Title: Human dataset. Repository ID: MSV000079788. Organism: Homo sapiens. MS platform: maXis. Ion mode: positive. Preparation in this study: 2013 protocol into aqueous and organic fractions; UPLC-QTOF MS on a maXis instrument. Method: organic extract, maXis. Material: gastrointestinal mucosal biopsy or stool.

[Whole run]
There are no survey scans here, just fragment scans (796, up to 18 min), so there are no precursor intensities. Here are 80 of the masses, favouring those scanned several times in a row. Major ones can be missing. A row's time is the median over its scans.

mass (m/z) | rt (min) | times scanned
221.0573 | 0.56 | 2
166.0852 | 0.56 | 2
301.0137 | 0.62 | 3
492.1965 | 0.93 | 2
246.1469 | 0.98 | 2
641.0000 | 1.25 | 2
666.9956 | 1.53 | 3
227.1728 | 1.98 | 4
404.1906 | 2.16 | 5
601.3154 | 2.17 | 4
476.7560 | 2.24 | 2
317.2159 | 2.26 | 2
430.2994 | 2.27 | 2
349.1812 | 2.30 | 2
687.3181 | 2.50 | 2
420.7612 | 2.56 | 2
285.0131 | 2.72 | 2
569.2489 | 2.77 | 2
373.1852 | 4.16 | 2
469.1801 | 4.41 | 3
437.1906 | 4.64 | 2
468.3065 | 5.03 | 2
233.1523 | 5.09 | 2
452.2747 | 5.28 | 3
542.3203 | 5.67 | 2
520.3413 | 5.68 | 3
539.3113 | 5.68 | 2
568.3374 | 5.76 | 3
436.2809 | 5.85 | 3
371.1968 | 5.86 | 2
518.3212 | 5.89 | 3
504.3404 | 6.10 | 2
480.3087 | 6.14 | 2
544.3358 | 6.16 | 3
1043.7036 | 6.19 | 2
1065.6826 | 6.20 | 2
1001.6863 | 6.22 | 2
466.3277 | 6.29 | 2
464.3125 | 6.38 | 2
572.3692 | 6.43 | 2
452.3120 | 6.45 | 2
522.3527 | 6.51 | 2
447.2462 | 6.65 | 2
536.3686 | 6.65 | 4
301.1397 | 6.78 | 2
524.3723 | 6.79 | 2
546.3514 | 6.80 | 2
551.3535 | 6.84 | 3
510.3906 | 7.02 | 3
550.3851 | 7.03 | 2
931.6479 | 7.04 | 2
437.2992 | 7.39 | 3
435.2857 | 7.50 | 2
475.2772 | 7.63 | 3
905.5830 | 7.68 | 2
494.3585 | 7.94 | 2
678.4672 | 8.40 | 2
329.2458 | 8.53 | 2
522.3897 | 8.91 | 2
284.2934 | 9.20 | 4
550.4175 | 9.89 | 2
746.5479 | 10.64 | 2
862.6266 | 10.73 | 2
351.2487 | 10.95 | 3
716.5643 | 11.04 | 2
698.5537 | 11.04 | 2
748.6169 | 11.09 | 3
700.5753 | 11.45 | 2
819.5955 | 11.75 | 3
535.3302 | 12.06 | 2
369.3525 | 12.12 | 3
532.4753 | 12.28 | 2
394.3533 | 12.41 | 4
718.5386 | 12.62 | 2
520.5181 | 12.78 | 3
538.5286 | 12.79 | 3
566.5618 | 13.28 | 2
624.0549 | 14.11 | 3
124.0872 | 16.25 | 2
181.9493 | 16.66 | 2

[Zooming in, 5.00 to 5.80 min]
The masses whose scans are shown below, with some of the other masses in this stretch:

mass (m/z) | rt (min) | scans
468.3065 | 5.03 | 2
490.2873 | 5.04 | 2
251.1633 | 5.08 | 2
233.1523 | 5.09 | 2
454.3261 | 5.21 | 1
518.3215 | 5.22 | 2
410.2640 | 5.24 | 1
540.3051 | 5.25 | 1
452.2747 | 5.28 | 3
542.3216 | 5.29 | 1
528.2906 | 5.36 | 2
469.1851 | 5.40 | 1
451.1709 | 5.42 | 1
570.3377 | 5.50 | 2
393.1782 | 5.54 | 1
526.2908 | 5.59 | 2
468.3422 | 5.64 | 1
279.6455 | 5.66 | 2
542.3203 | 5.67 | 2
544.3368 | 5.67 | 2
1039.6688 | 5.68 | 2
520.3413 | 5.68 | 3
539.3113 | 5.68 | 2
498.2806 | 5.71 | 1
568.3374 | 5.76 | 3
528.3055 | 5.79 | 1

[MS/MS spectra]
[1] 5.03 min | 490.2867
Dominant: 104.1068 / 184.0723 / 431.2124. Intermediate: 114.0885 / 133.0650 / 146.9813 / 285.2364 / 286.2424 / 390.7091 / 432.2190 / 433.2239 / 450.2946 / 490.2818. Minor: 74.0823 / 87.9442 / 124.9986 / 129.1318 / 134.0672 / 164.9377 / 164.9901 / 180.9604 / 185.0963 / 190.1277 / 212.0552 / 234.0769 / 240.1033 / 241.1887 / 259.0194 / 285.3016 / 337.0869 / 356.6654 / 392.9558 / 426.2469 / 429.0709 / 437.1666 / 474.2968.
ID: Probably LPC 14:0, C22H46NO7P, as [M+Na]+.
Peak assignments: 104.1068 = C5H14NO+ | 133.0650 = C9H9O+ | 146.9813 = C2H5NaO4P+ | 185.0963 = C13H13O+ | 431.2124 = C19H37NaO7P+ (C3H9N lost)

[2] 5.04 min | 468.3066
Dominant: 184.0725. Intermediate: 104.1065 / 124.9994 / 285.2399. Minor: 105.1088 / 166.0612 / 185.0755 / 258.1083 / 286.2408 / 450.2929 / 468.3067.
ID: Comes out with scan 1, and together they fit one molecule, C22H46NO7P, as [M+Na]+ there and [M+H]+ here. Lipid: LPC 14:0 (C22H46NO7P, [M+H]+).
Peak assignments: 104.1065 = C5H14NO+ | 124.9994 = C2H6O4P+ | 285.2399 = C17H33O3+ | 468.3067 = C22H47NO7P+ (precursor)

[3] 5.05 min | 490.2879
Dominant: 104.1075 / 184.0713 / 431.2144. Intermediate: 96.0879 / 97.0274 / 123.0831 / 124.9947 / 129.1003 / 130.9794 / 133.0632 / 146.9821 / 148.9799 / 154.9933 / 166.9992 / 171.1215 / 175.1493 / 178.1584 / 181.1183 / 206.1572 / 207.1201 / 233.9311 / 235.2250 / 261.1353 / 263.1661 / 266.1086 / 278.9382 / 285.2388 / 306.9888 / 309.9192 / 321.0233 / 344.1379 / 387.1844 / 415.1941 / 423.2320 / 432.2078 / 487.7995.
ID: Ion formula C22H46NNaO7P+; adduct and structure open. Likely class: Glycerophospholipids.
Peak assignments: 97.0274 = C5H5O2+ | 104.1075 = C5H14NO+ | 133.0632 = C9H9O+ | 146.9821 = C2H5NaO4P+ | 178.1584 = C12H20N+ | 181.1183 = C9H18NaO2+ | 431.2144 = C19H37NaO7P+ (C3H9N lost) | 432.2078 = C18H36NNaO7P+ (C4H10 lost)

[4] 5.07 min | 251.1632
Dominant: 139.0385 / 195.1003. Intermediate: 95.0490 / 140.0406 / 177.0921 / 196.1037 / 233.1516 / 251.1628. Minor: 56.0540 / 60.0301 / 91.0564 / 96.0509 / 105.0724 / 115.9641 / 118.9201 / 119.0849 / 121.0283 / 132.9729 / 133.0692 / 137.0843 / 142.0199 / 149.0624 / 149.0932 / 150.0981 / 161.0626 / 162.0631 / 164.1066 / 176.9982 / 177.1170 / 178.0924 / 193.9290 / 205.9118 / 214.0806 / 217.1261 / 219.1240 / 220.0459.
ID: Likely formula C15H22O3 ([M+H]+, ion C15H23O3+). This scan alone may not settle the call.
Possible structures for C15H22O3 [M+H]+ (probability): 0.23 Octylparaben, CCCCCCCCOC(=O)c1ccc(O)cc1 | 0.77 other
Peak assignments: 95.0490 = C6H7O+ | 119.0849 = C9H11+ | 121.0283 = C7H5O2+ | 139.0385 = C7H7O3+ | 195.1003 = C11H15O3+ (C4H8 lost) | 233.1516 = C15H21O2+ (H2O lost) | 251.1628 = C15H23O3+ (precursor)

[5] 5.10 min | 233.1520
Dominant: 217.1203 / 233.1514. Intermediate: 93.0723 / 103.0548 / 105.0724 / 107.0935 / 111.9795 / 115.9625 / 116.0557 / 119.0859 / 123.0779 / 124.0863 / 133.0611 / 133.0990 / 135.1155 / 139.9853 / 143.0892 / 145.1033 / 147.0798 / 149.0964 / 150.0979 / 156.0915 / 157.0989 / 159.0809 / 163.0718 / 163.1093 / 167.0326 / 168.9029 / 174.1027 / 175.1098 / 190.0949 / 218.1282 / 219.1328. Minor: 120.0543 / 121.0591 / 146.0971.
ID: Ion formula probably C15H21O2+.

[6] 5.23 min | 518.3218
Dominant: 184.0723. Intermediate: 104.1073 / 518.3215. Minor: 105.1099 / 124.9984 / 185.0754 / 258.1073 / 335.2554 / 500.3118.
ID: Fragments are those of a lysophosphatidylcholine. Mass fits LPC 18:3, C26H48NO7P, as [M+H]+.
Peak assignments: 104.1073 = C5H14NO+ | 124.9984 = C2H6O4P+ | 335.2554 = C21H35O3+ | 500.3118 = C26H47NO6P+ (H2O lost) | 518.3215 = C26H49NO7P+ (precursor)

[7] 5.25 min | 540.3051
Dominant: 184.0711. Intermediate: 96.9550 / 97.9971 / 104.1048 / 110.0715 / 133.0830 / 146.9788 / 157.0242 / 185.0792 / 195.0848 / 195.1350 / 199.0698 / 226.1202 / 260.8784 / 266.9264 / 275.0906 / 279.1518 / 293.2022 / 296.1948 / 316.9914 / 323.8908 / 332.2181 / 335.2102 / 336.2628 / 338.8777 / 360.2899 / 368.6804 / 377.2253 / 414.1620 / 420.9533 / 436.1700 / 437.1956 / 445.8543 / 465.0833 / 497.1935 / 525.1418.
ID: Elutes with scan 6, and together they fit one molecule, C26H48NO7P, as [M+H]+ there and [M+Na]+ here. The ion is then C26H48NNaO7P+.
Peak assignments: 185.0792 = C9H13O4+ | 195.1350 = C10H20NaO2+ | 332.2181 = C18H31NNaO3+ | 414.1620 = C17H30NNaO7P+

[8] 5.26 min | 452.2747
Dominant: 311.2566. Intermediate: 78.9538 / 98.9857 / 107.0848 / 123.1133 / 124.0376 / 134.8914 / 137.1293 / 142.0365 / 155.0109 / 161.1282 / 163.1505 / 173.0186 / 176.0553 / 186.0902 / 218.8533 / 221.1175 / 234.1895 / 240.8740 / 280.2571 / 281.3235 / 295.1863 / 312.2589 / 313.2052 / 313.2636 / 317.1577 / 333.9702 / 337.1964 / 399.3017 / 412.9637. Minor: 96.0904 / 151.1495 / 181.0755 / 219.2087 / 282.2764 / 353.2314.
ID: Level 3: LPE 16:1 | C21H42NO7P | [M+H]+.
Peak assignments: 107.0848 = C8H11+ | 186.0902 = C12H12NO+ | 219.2087 = C16H27+ | 221.1175 = C13H17O3+ | 282.2764 = C18H36NO+ | 311.2566 = C19H35O3+

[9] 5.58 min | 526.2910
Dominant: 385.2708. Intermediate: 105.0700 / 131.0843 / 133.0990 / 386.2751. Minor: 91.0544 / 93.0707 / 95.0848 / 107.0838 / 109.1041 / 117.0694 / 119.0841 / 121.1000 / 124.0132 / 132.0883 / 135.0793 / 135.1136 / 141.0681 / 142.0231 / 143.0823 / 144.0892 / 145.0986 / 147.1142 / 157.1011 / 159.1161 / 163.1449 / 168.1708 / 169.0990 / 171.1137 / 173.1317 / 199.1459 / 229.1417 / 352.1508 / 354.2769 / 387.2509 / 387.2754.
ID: Lipid: LPE 22:6 (C27H44NO7P, [M+H]+). The chain is known only by its carbons and double bonds.
Peak assignments: 91.0544 = C7H7+ | 95.0848 = C7H11+ | 105.0700 = C8H9+ | 119.0841 = C9H11+ | 131.0843 = C10H11+ | 159.1161 = C12H15+ | 173.1317 = C13H17+ | 229.1417 = C12H21O4+ | 385.2708 = C25H37O3+

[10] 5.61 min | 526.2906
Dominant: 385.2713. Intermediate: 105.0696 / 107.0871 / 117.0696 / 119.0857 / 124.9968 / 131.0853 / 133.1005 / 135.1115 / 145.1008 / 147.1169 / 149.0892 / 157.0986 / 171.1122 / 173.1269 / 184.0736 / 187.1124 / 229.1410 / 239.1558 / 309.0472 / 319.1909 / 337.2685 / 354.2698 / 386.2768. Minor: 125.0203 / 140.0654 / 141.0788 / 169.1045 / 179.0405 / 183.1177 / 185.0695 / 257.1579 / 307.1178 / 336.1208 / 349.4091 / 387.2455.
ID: Ion formula C27H45NO7P+; adduct and structure open. Likely class: Glycerophospholipids.
Peak assignments: 105.0696 = C8H9+ | 117.0696 = C9H9+ | 119.0857 = C9H11+ | 131.0853 = C10H11+ | 133.1005 = C10H13+ | 145.1008 = C11H13+ | 147.1169 = C11H15+ | 229.1410 = C12H21O4+ | 319.1909 = C19H27O4+ | 336.1208 = C13H23NO7P+ | 385.2713 = C25H37O3+

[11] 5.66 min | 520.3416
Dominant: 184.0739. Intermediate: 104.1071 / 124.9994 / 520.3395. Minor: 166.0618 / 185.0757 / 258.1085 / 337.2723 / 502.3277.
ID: LPC 18:2, C26H50NO7P, [M+H]+ (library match). Class: lysophosphatidylcholine.
Peak assignments: 104.1071 = C5H14NO+ | 124.9994 = C2H6O4P+ | 166.0618 = C5H13NO3P+ | 502.3277 = C26H49NO6P+ (H2O lost) | 520.3395 = C26H51NO7P+ (precursor)

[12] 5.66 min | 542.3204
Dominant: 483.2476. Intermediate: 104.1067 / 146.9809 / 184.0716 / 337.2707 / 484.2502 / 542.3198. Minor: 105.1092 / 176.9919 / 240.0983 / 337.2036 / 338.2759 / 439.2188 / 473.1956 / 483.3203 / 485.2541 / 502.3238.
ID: Elutes with scan 11, and together they fit one molecule, C26H50NO7P, as [M+H]+ there and [M+Na]+ here. The ion is then C26H50NNaO7P+.
Peak assignments: 104.1067 = C5H14NO+ | 146.9809 = C2H5NaO4P+ | 483.2476 = C23H41NaO7P+ (C3H9N lost) | 542.3198 = C26H50NNaO7P+ (precursor)

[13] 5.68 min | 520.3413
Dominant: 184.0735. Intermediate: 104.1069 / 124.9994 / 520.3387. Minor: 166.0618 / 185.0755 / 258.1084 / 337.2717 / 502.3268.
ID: Ion formula C26H51NO7P+; adduct and structure open. Likely class: Glycerophospholipids.
Peak assignments: 104.1069 = C5H14NO+ | 124.9994 = C2H6O4P+ | 520.3387 = C26H51NO7P+ (precursor)

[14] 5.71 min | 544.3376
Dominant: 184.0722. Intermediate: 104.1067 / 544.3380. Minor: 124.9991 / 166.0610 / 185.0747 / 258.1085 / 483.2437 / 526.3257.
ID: lysophosphatidylcholine; LPC 20:4; C28H50NO7P; [M+H]+. Double-bond position and branching are not determined.
Peak assignments: 104.1067 = C5H14NO+ | 124.9991 = C2H6O4P+ | 526.3257 = C28H49NO6P+ (H2O lost) | 544.3380 = C28H51NO7P+ (precursor)

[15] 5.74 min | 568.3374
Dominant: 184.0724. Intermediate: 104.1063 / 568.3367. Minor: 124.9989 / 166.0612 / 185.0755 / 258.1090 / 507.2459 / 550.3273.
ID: Lipid: LPC 22:6 (C30H50NO7P, [M+H]+).
Peak assignments: 104.1063 = C5H14NO+ | 124.9989 = C2H6O4P+ | 550.3273 = C30H49NO6P+ (H2O lost) | 568.3367 = C30H51NO7P+ (precursor)

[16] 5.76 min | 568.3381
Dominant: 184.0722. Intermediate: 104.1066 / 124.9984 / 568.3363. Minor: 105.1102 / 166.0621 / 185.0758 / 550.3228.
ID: Level 3: LPC 22:6 | C30H50NO7P | [M+H]+.
Peak assignments: 104.1066 = C5H14NO+ | 124.9984 = C2H6O4P+ | 568.3363 = C30H51NO7P+ (precursor)

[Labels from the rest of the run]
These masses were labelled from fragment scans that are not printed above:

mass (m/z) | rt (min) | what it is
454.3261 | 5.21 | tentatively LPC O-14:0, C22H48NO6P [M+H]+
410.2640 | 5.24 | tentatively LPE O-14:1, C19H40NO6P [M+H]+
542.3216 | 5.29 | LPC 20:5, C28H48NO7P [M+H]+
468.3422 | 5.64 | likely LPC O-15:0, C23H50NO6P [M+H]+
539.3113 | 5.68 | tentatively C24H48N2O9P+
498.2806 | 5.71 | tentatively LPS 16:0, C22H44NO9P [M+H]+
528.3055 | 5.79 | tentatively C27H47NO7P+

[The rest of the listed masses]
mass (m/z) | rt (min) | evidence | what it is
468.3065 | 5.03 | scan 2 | LPC 14:0, C22H46NO7P [M+H]+
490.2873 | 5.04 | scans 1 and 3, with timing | probably [M+Na]+ of the molecule that gives 468.3065 (LPC 14:0)
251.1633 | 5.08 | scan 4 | probably C15H22O3 [M+H]+
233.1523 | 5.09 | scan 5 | tentatively C15H21O2+
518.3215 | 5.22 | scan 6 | LPC 18:3, C26H48NO7P [M+H]+
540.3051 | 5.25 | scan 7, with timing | probably [M+Na]+ of the molecule that gives 518.3215 (LPC 18:3)
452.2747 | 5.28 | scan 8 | LPE 16:1, C21H42NO7P [M+H]+
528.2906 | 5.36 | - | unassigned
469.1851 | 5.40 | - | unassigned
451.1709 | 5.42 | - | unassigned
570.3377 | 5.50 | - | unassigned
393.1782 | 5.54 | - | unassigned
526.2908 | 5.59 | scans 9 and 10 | LPE 22:6, C27H44NO7P [M+H]+
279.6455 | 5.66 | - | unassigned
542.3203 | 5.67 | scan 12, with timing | probably [M+Na]+ of the molecule that gives 520.3413 (putatively LPC 18:2)
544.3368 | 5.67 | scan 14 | LPC 20:4, C28H50NO7P [M+H]+
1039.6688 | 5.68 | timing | probably [2M+H]+ of the molecule that gives 520.3413 (putatively LPC 18:2)
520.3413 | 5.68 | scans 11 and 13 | putatively LPC 18:2, C26H50NO7P [M+H]+
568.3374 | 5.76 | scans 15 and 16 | LPC 22:6, C30H50NO7P [M+H]+

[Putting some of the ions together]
- At 5.03 min, 2 masses probably come from one molecule, LPC 14:0 (C22H46NO7P): 468.3065 [M+H]+ and 490.2873 [M+Na]+.
- At 5.22 min, 2 masses probably come from one molecule, LPC 18:3 (C26H48NO7P): 518.3215 [M+H]+ and 540.3051 [M+Na]+.
- At 5.68 min, 3 masses probably come from one molecule, putatively LPC 18:2 (C26H50NO7P): 520.3413 [M+H]+, 542.3203 [M+Na]+ and 1039.6688 [2M+H]+.